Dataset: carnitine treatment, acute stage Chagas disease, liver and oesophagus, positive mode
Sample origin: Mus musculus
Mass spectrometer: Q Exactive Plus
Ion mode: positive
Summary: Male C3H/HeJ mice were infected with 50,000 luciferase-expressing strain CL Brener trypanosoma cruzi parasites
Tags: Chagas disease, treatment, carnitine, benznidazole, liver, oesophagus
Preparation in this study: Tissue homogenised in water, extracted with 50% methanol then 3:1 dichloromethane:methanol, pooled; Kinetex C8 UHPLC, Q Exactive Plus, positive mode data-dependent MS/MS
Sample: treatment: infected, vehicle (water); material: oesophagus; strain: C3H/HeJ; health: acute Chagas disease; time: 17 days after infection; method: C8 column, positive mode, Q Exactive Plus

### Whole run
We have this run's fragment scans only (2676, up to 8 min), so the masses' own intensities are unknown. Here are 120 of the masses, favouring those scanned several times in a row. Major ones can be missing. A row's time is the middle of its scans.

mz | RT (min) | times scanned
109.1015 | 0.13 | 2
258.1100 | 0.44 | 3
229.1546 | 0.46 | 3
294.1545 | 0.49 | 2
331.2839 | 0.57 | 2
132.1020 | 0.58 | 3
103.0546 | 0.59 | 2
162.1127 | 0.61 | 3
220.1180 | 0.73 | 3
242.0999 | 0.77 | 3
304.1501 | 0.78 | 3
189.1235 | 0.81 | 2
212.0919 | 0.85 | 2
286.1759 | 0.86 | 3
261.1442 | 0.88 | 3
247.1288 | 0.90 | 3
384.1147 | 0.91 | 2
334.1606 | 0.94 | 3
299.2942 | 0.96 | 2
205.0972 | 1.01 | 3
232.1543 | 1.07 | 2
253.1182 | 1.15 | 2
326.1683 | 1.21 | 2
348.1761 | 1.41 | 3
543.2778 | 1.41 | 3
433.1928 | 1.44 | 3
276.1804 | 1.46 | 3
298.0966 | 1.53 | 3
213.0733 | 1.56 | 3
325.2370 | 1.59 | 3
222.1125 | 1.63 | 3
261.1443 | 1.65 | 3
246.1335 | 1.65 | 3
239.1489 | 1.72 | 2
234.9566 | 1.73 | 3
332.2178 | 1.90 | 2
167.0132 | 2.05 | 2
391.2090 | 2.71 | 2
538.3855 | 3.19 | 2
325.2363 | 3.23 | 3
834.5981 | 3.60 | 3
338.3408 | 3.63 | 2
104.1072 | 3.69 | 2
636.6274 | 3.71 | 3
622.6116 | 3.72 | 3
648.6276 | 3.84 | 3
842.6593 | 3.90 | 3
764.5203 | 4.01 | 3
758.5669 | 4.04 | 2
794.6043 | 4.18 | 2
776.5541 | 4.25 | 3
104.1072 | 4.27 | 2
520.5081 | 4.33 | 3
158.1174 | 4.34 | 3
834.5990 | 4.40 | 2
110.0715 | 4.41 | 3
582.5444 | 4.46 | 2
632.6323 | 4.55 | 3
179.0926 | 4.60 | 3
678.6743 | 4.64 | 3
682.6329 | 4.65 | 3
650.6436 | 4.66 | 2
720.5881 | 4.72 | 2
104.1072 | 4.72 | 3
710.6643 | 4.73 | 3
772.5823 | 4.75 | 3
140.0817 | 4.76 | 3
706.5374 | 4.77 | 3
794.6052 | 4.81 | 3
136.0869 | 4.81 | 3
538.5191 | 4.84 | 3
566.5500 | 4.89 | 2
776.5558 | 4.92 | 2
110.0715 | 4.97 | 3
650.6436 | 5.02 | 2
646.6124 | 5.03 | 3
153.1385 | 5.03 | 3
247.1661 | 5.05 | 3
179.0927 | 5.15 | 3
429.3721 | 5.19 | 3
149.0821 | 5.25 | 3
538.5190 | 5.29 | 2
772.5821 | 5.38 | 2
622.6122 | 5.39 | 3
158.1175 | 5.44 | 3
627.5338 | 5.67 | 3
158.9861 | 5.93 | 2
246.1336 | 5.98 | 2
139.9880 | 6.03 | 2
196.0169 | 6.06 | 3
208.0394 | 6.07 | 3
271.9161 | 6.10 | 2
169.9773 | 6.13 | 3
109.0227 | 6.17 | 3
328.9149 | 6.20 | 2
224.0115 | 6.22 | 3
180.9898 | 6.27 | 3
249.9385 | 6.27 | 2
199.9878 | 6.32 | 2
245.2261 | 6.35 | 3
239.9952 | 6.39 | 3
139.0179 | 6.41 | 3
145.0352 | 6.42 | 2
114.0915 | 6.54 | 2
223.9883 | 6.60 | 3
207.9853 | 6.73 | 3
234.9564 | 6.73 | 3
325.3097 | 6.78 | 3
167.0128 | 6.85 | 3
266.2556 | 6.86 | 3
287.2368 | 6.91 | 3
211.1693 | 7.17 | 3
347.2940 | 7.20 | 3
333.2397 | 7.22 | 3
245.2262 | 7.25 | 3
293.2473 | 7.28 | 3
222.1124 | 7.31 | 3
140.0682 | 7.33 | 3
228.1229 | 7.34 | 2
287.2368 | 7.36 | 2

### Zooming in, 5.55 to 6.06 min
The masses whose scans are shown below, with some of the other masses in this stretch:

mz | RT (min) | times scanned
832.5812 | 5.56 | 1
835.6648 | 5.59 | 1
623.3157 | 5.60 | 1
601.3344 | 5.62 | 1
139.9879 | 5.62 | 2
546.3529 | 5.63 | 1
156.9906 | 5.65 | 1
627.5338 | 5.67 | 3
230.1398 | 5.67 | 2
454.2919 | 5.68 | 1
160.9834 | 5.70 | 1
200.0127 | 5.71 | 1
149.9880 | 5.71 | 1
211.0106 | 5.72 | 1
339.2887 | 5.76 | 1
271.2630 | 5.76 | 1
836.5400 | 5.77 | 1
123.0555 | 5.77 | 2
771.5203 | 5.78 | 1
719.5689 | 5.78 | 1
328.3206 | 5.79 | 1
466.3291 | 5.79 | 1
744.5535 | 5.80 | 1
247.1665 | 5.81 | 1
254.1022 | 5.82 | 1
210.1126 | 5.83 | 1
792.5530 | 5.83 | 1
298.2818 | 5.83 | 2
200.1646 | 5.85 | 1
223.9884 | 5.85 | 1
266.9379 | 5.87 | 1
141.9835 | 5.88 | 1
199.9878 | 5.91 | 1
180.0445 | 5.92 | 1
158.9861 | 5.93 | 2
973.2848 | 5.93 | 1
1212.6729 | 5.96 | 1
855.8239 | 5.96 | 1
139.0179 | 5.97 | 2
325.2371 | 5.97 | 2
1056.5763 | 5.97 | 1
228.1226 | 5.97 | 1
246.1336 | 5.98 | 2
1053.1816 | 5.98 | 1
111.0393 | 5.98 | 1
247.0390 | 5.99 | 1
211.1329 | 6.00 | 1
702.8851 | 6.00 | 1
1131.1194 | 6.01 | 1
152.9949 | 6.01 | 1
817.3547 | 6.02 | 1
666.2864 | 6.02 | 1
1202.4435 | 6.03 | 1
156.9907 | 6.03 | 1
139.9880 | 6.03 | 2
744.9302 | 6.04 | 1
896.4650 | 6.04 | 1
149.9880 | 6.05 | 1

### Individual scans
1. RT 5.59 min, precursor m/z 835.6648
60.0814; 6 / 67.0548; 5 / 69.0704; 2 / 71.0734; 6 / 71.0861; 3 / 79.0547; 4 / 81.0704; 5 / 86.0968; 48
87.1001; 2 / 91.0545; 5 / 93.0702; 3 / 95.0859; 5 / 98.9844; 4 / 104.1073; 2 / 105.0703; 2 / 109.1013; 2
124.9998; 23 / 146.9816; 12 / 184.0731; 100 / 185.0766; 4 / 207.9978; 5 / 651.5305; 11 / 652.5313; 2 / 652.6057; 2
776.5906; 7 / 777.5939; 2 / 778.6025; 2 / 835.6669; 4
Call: Ion formula C47H93N2NaO6P+; adduct and structure open.
Assigned peaks:
  60.0814: C3H10N+
  67.0548: C5H7+
  81.0704: C6H9+
  86.0968: C5H12N+
  91.0545: C7H7+
  95.0859: C7H11+
  146.9816: C2H5NaO4P+
  207.9978: C3H8NNaO6P+
  776.5906: C44H84NNaO6P+ (loss of C3H9N)
  835.6669: C47H93N2NaO6P+ (precursor)

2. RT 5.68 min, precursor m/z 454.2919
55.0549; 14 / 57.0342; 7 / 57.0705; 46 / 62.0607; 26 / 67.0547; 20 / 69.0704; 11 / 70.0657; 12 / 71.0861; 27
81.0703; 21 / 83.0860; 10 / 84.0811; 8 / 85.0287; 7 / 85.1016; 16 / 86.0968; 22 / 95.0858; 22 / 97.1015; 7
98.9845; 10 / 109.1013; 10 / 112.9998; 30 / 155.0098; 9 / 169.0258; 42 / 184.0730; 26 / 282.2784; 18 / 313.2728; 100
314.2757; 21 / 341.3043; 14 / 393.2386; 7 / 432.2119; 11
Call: Ion formula C21H45NO7P+; adduct and structure open. Likely class: Glycerophospholipids.
Assigned peaks:
  55.0549: C4H7+
  57.0342: C3H5O+
  57.0705: C4H9+
  62.0607: C2H8NO+
  67.0547: C5H7+
  69.0704: C5H9+
  70.0657: C4H8N+
  71.0861: C5H11+
  81.0703: C6H9+
  83.0860: C6H11+
  84.0811: C5H10N+
  85.0287: C4H5O2+
  85.1016: C6H13+
  86.0968: C5H12N+
  95.0858: C7H11+
  97.1015: C7H13+
  98.9845: H4O4P+
  109.1013: C8H13+
  112.9998: CH6O4P+
  155.0098: C3H8O5P+
  169.0258: C4H10O5P+
  184.0730: C5H15NO4P+
  282.2784: C18H36NO+
  313.2728: C19H37O3+

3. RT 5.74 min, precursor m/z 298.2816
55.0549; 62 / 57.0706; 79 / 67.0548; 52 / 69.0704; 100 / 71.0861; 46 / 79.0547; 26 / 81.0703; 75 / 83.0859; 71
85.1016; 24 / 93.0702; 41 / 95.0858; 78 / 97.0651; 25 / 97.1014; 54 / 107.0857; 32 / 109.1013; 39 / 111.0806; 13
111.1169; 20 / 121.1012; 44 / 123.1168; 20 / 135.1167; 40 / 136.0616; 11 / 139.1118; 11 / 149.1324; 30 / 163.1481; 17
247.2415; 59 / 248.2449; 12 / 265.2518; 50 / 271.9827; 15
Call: Ion formula C19H37O2+; adduct and structure open. The selected precursor is its M+1 isotope peak.

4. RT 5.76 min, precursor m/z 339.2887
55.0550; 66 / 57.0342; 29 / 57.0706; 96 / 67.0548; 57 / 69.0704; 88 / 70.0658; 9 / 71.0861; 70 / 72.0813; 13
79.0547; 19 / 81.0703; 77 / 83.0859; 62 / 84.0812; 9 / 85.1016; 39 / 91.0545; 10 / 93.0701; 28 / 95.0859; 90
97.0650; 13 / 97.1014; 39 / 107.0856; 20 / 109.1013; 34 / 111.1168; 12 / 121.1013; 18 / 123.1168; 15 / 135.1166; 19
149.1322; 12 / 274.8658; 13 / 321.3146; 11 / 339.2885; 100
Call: Ion formula C21H39O3+; adduct and structure open. May be an in-source fragment.
Assigned peaks:
  55.0550: C4H7+
  57.0342: C3H5O+
  57.0706: C4H9+
  67.0548: C5H7+
  69.0704: C5H9+
  71.0861: C5H11+
  79.0547: C6H7+
  81.0703: C6H9+
  83.0859: C6H11+
  85.1016: C6H13+
  91.0545: C7H7+
  93.0701: C7H9+
  95.0859: C7H11+
  97.0650: C6H9O+
  97.1014: C7H13+
  107.0856: C8H11+
  109.1013: C8H13+
  111.1168: C8H15+
  121.1013: C9H13+
  123.1168: C9H15+
  135.1166: C10H15+
  149.1322: C11H17+
  339.2885: C21H39O3+ (precursor)

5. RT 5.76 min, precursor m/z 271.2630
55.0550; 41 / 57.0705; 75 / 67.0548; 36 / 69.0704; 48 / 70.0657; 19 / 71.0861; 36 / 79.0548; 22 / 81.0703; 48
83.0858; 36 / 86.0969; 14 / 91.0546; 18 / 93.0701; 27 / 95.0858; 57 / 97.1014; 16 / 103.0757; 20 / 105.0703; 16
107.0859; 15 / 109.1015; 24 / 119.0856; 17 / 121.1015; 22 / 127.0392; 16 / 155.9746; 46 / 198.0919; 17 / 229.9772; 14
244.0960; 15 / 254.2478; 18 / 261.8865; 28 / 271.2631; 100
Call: By mass alone: 103.0757 C5H11O2+, 97.1014 C7H13+, 83.0858 C6H11+, 71.0861 C5H11+, 70.0657 C4H8N+, 69.0704 C5H9+, 67.0548 C5H7+, 57.0705 C4H9+, 55.0550 C4H7+. Often a marker: 70.0657 (proline immonium); isomers are possible. No confident formula. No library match.

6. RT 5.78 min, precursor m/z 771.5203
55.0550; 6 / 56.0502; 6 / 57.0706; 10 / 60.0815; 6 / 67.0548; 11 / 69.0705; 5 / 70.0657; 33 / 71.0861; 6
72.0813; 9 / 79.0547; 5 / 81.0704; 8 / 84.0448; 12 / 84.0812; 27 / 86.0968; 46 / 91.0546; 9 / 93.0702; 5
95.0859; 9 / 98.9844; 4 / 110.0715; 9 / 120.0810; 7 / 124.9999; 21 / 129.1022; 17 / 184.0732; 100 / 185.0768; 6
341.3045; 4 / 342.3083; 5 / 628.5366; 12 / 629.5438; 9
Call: By mass alone: 120.0810 C8H10N+, 110.0715 C5H8N3+, 95.0859 C7H11+, 91.0546 C7H7+, 86.0968 C5H12N+, 84.0812 C5H10N+, 84.0448 C4H6NO+, 81.0704 C6H9+, 79.0547 C6H7+, 72.0813 C4H10N+, 71.0861 C5H11+, 70.0657 C4H8N+, 69.0705 C5H9+, 67.0548 C5H7+, 60.0815 C3H10N+, 57.0706 C4H9+, 56.0502 C3H6N+, 55.0550 C4H7+. Often a marker: 84.0812 (lysine or pipecolate immonium), 70.0657 (proline immonium); isomers are possible. No confident formula. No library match.

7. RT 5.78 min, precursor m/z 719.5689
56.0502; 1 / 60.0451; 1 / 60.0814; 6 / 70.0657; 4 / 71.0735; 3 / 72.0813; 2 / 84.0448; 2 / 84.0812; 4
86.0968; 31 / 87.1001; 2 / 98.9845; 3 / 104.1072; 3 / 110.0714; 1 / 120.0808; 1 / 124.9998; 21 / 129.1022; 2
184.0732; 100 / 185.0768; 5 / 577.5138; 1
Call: C39H80N2O7P+; most likely C39H79N2O7P as [M+H]+. No structure assigned.
Assigned peaks:
  60.0814: C3H10N+
  70.0657: C4H8N+
  86.0968: C5H12N+
  124.9998: C2H6O4P+
  184.0732: C5H15NO4P+

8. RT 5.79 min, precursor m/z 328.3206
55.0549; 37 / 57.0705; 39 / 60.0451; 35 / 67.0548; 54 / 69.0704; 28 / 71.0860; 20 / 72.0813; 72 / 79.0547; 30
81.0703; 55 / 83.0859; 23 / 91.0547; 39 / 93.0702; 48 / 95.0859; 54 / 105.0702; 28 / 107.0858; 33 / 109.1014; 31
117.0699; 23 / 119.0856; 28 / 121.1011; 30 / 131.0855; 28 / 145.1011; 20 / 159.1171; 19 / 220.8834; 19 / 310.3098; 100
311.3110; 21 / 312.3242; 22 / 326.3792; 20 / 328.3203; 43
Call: Ion formula C20H42NO2+; adduct and structure open.
Assigned peaks:
  55.0549: C4H7+
  57.0705: C4H9+
  60.0451: C2H6NO+
  67.0548: C5H7+
  69.0704: C5H9+
  71.0860: C5H11+
  72.0813: C4H10N+
  79.0547: C6H7+
  81.0703: C6H9+
  83.0859: C6H11+
  91.0547: C7H7+
  93.0702: C7H9+
  95.0859: C7H11+
  105.0702: C8H9+
  107.0858: C8H11+
  109.1014: C8H13+
  119.0856: C9H11+
  121.1011: C9H13+
  310.3098: C20H40NO+ (loss of H2O)
  328.3203: C20H42NO2+ (precursor)

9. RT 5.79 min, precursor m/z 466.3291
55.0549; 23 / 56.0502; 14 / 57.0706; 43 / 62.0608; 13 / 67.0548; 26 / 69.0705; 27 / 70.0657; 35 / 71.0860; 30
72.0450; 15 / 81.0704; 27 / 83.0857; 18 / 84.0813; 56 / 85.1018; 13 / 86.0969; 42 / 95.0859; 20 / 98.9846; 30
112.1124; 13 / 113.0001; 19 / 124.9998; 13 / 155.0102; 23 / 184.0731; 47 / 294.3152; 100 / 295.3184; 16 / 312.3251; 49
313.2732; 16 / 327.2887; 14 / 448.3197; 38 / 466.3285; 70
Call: Likely the lipid LPE O-18:1 (C23H48NO6P, [M+H]+).
Assigned peaks:
  55.0549: C4H7+
  56.0502: C3H6N+
  57.0706: C4H9+
  62.0608: C2H8NO+
  67.0548: C5H7+
  69.0705: C5H9+
  70.0657: C4H8N+
  71.0860: C5H11+
  72.0450: C3H6NO+
  81.0704: C6H9+
  83.0857: C6H11+
  84.0813: C5H10N+
  85.1018: C6H13+
  86.0969: C5H12N+
  95.0859: C7H11+
  98.9846: H4O4P+
  112.1124: C7H14N+
  113.0001: CH6O4P+
  124.9998: C2H6O4P+
  155.0102: C3H8O5P+
  184.0731: C5H15NO4P+
  294.3152: C20H40N+
  312.3251: C20H42NO+
  313.2732: C19H37O3+
  327.2887: C20H39O3+
  448.3197: C23H47NO5P+ (loss of H2O)
  466.3285: C23H49NO6P+ (precursor)

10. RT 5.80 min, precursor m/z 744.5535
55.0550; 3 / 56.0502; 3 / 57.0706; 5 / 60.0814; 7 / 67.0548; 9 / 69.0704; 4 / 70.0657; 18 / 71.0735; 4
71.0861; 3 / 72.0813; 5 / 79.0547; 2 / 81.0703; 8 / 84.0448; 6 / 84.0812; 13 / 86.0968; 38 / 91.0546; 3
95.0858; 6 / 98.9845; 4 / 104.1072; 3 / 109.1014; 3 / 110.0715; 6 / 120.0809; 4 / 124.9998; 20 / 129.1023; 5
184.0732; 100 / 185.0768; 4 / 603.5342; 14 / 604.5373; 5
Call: Ion formula C41H79NO8P+; adduct and structure open.
Assigned peaks:
  57.0706: C4H9+
  60.0814: C3H10N+
  67.0548: C5H7+
  70.0657: C4H8N+
  72.0813: C4H10N+
  81.0703: C6H9+
  84.0448: C4H6NO+
  84.0812: C5H10N+
  86.0968: C5H12N+
  95.0858: C7H11+
  124.9998: C2H6O4P+
  184.0732: C5H15NO4P+
  603.5342: C39H71O4+

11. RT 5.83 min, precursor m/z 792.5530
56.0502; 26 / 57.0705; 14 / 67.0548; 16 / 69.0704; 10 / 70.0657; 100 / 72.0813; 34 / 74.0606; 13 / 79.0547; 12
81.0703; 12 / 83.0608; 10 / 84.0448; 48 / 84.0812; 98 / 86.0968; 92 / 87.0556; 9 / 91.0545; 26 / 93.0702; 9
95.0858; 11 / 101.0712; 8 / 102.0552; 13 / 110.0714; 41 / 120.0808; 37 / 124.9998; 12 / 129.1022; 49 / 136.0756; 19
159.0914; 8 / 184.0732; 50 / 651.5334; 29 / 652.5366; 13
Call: Precursor ion composition C45H79NO8P+; no structure assigned.
Assigned peaks:
  56.0502: C3H6N+
  57.0705: C4H9+
  67.0548: C5H7+
  69.0704: C5H9+
  70.0657: C4H8N+
  72.0813: C4H10N+
  74.0606: C3H8NO+
  79.0547: C6H7+
  81.0703: C6H9+
  84.0448: C4H6NO+
  84.0812: C5H10N+
  86.0968: C5H12N+
  91.0545: C7H7+
  93.0702: C7H9+
  95.0858: C7H11+
  102.0552: C4H8NO2+
  120.0808: C8H10N+
  124.9998: C2H6O4P+
  136.0756: C8H10NO+
  184.0732: C5H15NO4P+

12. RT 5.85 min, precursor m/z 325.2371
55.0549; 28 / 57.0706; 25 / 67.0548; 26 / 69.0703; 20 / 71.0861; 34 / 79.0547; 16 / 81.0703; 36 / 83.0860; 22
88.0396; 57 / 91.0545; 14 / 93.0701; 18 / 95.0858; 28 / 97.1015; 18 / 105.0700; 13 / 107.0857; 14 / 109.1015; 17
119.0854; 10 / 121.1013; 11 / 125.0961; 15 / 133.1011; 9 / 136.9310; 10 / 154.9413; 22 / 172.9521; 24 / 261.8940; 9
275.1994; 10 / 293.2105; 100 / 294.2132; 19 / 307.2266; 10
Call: Ion formula C19H33O4+; adduct and structure open.
Assigned peaks:
  55.0549: C4H7+
  57.0706: C4H9+
  67.0548: C5H7+
  69.0703: C5H9+
  71.0861: C5H11+
  79.0547: C6H7+
  81.0703: C6H9+
  83.0860: C6H11+
  91.0545: C7H7+
  93.0701: C7H9+
  95.0858: C7H11+
  97.1015: C7H13+
  105.0700: C8H9+
  107.0857: C8H11+
  109.1015: C8H13+
  119.0854: C9H11+
  121.1013: C9H13+
  125.0961: C8H13O+
  133.1011: C10H13+
  293.2105: C18H29O3+ (loss of CH4O)
  307.2266: C19H31O3+ (loss of H2O)

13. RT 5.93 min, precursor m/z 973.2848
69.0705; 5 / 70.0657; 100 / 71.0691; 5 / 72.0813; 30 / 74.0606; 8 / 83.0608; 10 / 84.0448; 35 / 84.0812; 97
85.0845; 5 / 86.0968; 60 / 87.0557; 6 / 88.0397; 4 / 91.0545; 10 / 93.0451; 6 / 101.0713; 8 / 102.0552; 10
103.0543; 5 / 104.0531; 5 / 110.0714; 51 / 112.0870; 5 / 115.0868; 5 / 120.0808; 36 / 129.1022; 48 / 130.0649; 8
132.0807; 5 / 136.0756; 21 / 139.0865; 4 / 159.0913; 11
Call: By mass alone: 159.0913 C10H11N2+, 132.0807 C9H10N+, 130.0649 C9H8N+, 120.0808 C8H10N+, 115.0868 C5H11N2O+, 110.0714 C5H8N3+, 103.0543 C8H7+, 102.0552 C4H8NO2+, 101.0713 C4H9N2O+, 93.0451 C5H5N2+, 91.0545 C7H7+, 87.0557 C3H7N2O+, 86.0968 C5H12N+, 84.0812 C5H10N+, 84.0448 C4H6NO+, 83.0608 C4H7N2+, 74.0606 C3H8NO+, 72.0813 C4H10N+, 70.0657 C4H8N+, 69.0705 C5H9+. Often a marker: 120.0808 (phenylalanine immonium), 110.0714 (histidine immonium), 86.0968 (leucine or isoleucine immonium); isomers are possible. No confident formula. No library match.

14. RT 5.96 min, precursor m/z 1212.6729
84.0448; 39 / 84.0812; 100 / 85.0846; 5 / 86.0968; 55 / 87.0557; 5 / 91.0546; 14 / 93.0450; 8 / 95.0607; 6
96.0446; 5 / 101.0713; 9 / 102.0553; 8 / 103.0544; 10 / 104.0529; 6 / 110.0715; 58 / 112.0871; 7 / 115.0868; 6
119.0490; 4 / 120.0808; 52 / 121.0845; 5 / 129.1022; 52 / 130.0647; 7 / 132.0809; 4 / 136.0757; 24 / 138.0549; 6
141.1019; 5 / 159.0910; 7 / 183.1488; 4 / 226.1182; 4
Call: By mass alone: 130.0647 C9H8N+, 120.0808 C8H10N+, 115.0868 C5H11N2O+, 112.0871 C5H10N3+, 110.0715 C5H8N3+, 103.0544 C8H7+, 102.0553 C4H8NO2+, 101.0713 C4H9N2O+, 95.0607 C5H7N2+, 93.0450 C5H5N2+, 91.0546 C7H7+, 86.0968 C5H12N+, 84.0812 C5H10N+, 84.0448 C4H6NO+. Often a marker: 120.0808 (phenylalanine immonium), 110.0715 (histidine immonium), 84.0812 (lysine or pipecolate immonium); isomers are possible. No confident formula. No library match.

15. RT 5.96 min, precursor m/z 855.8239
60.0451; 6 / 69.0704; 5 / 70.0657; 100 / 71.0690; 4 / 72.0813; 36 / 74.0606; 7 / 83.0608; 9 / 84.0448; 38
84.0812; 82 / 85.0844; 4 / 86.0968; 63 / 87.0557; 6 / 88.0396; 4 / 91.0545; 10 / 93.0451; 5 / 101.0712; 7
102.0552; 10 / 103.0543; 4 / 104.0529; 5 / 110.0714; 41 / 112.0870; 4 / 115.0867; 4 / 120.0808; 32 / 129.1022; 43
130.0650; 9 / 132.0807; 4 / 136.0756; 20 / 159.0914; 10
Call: By mass alone: 159.0914 C10H11N2+, 130.0650 C9H8N+, 120.0808 C8H10N+, 110.0714 C5H8N3+, 102.0552 C4H8NO2+, 101.0712 C4H9N2O+, 93.0451 C5H5N2+, 91.0545 C7H7+, 87.0557 C3H7N2O+, 86.0968 C5H12N+, 84.0812 C5H10N+, 84.0448 C4H6NO+, 83.0608 C4H7N2+, 74.0606 C3H8NO+, 72.0813 C4H10N+, 70.0657 C4H8N+, 69.0704 C5H9+, 60.0451 C2H6NO+. Often a marker: 120.0808 (phenylalanine immonium), 110.0714 (histidine immonium), 86.0968 (leucine or isoleucine immonium); isomers are possible. No confident formula. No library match.

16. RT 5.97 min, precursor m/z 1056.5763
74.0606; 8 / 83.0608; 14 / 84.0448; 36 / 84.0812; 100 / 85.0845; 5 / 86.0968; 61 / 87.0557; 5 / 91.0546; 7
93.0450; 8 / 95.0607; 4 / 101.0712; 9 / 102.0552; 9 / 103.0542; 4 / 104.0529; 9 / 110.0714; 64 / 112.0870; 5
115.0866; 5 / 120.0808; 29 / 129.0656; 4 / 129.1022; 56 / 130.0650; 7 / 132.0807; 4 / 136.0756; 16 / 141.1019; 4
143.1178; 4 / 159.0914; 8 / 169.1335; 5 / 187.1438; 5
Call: By mass alone: 159.0914 C10H11N2+, 130.0650 C9H8N+, 120.0808 C8H10N+, 112.0870 C5H10N3+, 110.0714 C5H8N3+, 102.0552 C4H8NO2+, 101.0712 C4H9N2O+, 93.0450 C5H5N2+, 91.0546 C7H7+, 86.0968 C5H12N+, 84.0812 C5H10N+, 84.0448 C4H6NO+, 83.0608 C4H7N2+, 74.0606 C3H8NO+. Often a marker: 120.0808 (phenylalanine immonium), 110.0714 (histidine immonium), 86.0968 (leucine or isoleucine immonium); isomers are possible. No confident formula. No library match.

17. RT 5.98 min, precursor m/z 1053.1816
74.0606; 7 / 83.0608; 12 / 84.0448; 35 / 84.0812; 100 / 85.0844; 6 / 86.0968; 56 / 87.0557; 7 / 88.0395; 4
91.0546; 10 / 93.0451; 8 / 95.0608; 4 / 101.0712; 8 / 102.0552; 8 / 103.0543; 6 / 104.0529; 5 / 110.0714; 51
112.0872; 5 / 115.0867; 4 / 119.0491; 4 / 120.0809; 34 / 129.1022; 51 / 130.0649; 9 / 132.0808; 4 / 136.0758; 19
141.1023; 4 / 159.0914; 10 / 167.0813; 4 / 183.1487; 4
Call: By mass alone: 159.0914 C10H11N2+, 130.0649 C9H8N+, 120.0809 C8H10N+, 112.0872 C5H10N3+, 110.0714 C5H8N3+, 103.0543 C8H7+, 102.0552 C4H8NO2+, 101.0712 C4H9N2O+, 93.0451 C5H5N2+, 91.0546 C7H7+, 87.0557 C3H7N2O+, 86.0968 C5H12N+, 84.0812 C5H10N+, 84.0448 C4H6NO+, 83.0608 C4H7N2+, 74.0606 C3H8NO+. Often a marker: 120.0809 (phenylalanine immonium), 110.0714 (histidine immonium), 86.0968 (leucine or isoleucine immonium); isomers are possible. No confident formula. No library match.

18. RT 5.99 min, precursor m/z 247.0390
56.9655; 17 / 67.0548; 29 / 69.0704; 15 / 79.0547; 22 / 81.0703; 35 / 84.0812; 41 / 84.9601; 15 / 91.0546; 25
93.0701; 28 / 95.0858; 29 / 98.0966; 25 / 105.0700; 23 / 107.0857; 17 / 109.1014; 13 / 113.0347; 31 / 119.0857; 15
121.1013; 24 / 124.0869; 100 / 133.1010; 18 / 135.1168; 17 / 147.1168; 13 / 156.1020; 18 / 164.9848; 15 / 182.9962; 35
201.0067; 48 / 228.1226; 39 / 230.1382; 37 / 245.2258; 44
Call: By mass alone: 113.0347 C4H5N2O2+, 95.0858 C7H11+, 93.0701 C7H9+, 91.0546 C7H7+, 84.0812 C5H10N+, 81.0703 C6H9+, 79.0547 C6H7+, 69.0704 C5H9+, 67.0548 C5H7+. Often a marker: 91.0546 (benzyl or tropylium), 84.0812 (lysine or pipecolate immonium); isomers are possible. No confident formula. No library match.

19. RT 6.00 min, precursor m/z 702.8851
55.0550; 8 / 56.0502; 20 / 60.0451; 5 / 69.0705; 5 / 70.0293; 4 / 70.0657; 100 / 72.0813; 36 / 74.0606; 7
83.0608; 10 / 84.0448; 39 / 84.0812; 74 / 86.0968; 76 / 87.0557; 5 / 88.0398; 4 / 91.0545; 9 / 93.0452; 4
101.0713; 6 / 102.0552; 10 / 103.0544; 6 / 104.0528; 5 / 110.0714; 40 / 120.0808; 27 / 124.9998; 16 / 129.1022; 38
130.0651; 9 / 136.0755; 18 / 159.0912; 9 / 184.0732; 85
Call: By mass alone: 159.0912 C10H11N2+, 130.0651 C9H8N+, 120.0808 C8H10N+, 110.0714 C5H8N3+, 103.0544 C8H7+, 102.0552 C4H8NO2+, 101.0713 C4H9N2O+, 91.0545 C7H7+, 87.0557 C3H7N2O+, 86.0968 C5H12N+, 84.0812 C5H10N+, 84.0448 C4H6NO+, 83.0608 C4H7N2+, 74.0606 C3H8NO+, 72.0813 C4H10N+, 70.0657 C4H8N+, 69.0705 C5H9+, 60.0451 C2H6NO+, 56.0502 C3H6N+, 55.0550 C4H7+. Often a marker: 120.0808 (phenylalanine immonium), 110.0714 (histidine immonium), 84.0812 (lysine or pipecolate immonium); isomers are possible. No confident formula. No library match.

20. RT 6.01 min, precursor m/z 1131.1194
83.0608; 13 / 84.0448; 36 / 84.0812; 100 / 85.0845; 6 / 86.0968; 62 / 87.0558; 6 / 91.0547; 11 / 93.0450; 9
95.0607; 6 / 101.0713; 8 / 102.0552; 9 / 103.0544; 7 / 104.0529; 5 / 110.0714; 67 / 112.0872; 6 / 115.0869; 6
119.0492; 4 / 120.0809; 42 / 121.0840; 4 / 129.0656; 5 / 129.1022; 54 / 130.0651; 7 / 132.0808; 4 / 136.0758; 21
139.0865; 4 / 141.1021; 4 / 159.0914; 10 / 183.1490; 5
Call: By mass alone: 159.0914 C10H11N2+, 130.0651 C9H8N+, 120.0809 C8H10N+, 115.0869 C5H11N2O+, 110.0714 C5H8N3+, 103.0544 C8H7+, 102.0552 C4H8NO2+, 101.0713 C4H9N2O+, 95.0607 C5H7N2+, 93.0450 C5H5N2+, 91.0547 C7H7+, 87.0558 C3H7N2O+, 86.0968 C5H12N+, 84.0812 C5H10N+, 84.0448 C4H6NO+, 83.0608 C4H7N2+. Often a marker: 120.0809 (phenylalanine immonium), 110.0714 (histidine immonium), 86.0968 (leucine or isoleucine immonium); isomers are possible. No confident formula. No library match.

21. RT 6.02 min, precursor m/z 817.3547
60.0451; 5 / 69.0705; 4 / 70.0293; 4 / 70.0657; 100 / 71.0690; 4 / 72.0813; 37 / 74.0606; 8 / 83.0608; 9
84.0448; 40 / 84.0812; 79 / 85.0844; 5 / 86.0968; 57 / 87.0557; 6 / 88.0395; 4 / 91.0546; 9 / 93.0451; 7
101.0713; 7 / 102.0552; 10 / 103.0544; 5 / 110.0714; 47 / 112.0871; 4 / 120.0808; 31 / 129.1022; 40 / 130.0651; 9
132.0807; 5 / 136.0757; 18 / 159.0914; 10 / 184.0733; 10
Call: By mass alone: 159.0914 C10H11N2+, 132.0807 C9H10N+, 130.0651 C9H8N+, 120.0808 C8H10N+, 110.0714 C5H8N3+, 103.0544 C8H7+, 102.0552 C4H8NO2+, 101.0713 C4H9N2O+, 93.0451 C5H5N2+, 91.0546 C7H7+, 87.0557 C3H7N2O+, 86.0968 C5H12N+, 84.0812 C5H10N+, 84.0448 C4H6NO+, 83.0608 C4H7N2+, 74.0606 C3H8NO+, 72.0813 C4H10N+, 70.0657 C4H8N+, 60.0451 C2H6NO+. Often a marker: 120.0808 (phenylalanine immonium), 110.0714 (histidine immonium), 84.0812 (lysine or pipecolate immonium); isomers are possible. No confident formula. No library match.

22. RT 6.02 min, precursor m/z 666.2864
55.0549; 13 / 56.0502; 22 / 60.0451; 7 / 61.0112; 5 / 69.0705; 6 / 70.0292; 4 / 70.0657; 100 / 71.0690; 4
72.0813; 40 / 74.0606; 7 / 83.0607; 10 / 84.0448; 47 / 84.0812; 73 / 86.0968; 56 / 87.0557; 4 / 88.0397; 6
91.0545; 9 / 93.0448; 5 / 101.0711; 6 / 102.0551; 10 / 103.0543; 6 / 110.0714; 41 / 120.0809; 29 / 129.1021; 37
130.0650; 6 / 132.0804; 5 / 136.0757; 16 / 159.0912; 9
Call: By mass alone: 159.0912 C10H11N2+, 130.0650 C9H8N+, 120.0809 C8H10N+, 110.0714 C5H8N3+, 103.0543 C8H7+, 102.0551 C4H8NO2+, 101.0711 C4H9N2O+, 93.0448 C5H5N2+, 91.0545 C7H7+, 88.0397 C3H6NO2+, 86.0968 C5H12N+, 84.0812 C5H10N+, 84.0448 C4H6NO+, 83.0607 C4H7N2+, 74.0606 C3H8NO+, 72.0813 C4H10N+, 70.0657 C4H8N+, 69.0705 C5H9+, 60.0451 C2H6NO+, 56.0502 C3H6N+, 55.0549 C4H7+. Often a marker: 120.0809 (phenylalanine immonium), 110.0714 (histidine immonium), 86.0968 (leucine or isoleucine immonium); isomers are possible. No confident formula. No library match.

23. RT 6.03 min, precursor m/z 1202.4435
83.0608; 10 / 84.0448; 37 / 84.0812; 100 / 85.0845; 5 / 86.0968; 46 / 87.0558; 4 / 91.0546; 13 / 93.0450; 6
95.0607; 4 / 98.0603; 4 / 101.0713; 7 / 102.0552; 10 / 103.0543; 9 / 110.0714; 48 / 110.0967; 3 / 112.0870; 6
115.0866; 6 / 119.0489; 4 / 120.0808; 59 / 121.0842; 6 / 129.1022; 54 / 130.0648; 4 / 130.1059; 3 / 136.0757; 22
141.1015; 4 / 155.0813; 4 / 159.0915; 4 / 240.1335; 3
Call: By mass alone: 120.0808 C8H10N+, 115.0866 C5H11N2O+, 112.0870 C5H10N3+, 110.0714 C5H8N3+, 103.0543 C8H7+, 102.0552 C4H8NO2+, 101.0713 C4H9N2O+, 93.0450 C5H5N2+, 91.0546 C7H7+, 86.0968 C5H12N+, 84.0812 C5H10N+, 84.0448 C4H6NO+, 83.0608 C4H7N2+. Often a marker: 120.0808 (phenylalanine immonium), 110.0714 (histidine immonium), 86.0968 (leucine or isoleucine immonium); isomers are possible. No confident formula. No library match.

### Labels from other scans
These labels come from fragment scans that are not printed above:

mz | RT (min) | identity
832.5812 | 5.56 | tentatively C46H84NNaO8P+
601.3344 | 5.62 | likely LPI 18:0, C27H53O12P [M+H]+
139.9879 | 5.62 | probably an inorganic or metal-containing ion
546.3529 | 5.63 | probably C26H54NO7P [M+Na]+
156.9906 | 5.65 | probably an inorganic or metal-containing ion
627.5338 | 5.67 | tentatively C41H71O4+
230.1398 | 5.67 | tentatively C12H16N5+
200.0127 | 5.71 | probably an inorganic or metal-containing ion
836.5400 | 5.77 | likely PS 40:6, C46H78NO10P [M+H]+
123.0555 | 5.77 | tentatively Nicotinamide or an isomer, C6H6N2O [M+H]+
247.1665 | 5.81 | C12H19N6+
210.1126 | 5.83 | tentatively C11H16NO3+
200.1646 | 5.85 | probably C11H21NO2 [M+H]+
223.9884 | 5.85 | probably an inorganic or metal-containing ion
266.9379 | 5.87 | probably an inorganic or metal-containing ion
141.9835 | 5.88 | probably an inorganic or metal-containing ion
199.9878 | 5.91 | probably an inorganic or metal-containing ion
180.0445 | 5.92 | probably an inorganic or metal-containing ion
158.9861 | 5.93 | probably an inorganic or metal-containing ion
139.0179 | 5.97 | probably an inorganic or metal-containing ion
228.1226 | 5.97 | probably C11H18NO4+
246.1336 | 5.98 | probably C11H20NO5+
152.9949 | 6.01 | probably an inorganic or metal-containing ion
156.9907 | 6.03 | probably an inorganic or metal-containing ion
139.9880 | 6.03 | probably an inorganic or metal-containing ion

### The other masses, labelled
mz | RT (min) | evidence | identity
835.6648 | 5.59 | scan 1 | C47H93N2NaO6P+
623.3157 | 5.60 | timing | probably [M+Na]+ of the molecule that gives 601.3344 (likely LPI 18:0)
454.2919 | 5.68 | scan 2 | C21H45NO7P+
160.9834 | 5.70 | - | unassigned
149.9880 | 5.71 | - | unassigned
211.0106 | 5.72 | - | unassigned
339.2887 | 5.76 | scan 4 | C21H39O3+
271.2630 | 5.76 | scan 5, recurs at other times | unassigned (perhaps background, or a peak's tail)
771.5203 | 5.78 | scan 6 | unassigned
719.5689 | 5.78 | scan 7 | probably C39H79N2O7P [M+H]+
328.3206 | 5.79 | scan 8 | C20H42NO2+
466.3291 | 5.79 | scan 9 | likely LPE O-18:1, C23H48NO6P [M+H]+
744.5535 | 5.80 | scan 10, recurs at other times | C41H79NO8P+ (perhaps background, or a peak's tail)
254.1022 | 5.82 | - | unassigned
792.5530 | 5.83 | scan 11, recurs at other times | C45H79NO8P+ (perhaps background, or a peak's tail)
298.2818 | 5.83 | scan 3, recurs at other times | perhaps an isotope peak of C19H37O2+ (perhaps background, or a peak's tail)
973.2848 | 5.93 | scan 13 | unassigned
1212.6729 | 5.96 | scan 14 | unassigned
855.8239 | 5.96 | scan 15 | unassigned
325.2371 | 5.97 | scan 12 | C19H33O4+
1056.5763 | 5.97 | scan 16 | unassigned
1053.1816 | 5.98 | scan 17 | unassigned
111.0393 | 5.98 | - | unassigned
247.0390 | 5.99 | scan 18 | unassigned
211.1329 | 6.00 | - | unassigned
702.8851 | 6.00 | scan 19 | unassigned
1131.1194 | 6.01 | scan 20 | unassigned
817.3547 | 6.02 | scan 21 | unassigned
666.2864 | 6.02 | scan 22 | unassigned
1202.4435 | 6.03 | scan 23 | unassigned
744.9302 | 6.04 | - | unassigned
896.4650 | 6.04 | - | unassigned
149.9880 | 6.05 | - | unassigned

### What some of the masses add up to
- At 5.62 min, 2 masses probably come from one molecule, likely LPI 18:0 (C27H53O12P): 601.3344 [M+H]+ and 623.3157 [M+Na]+.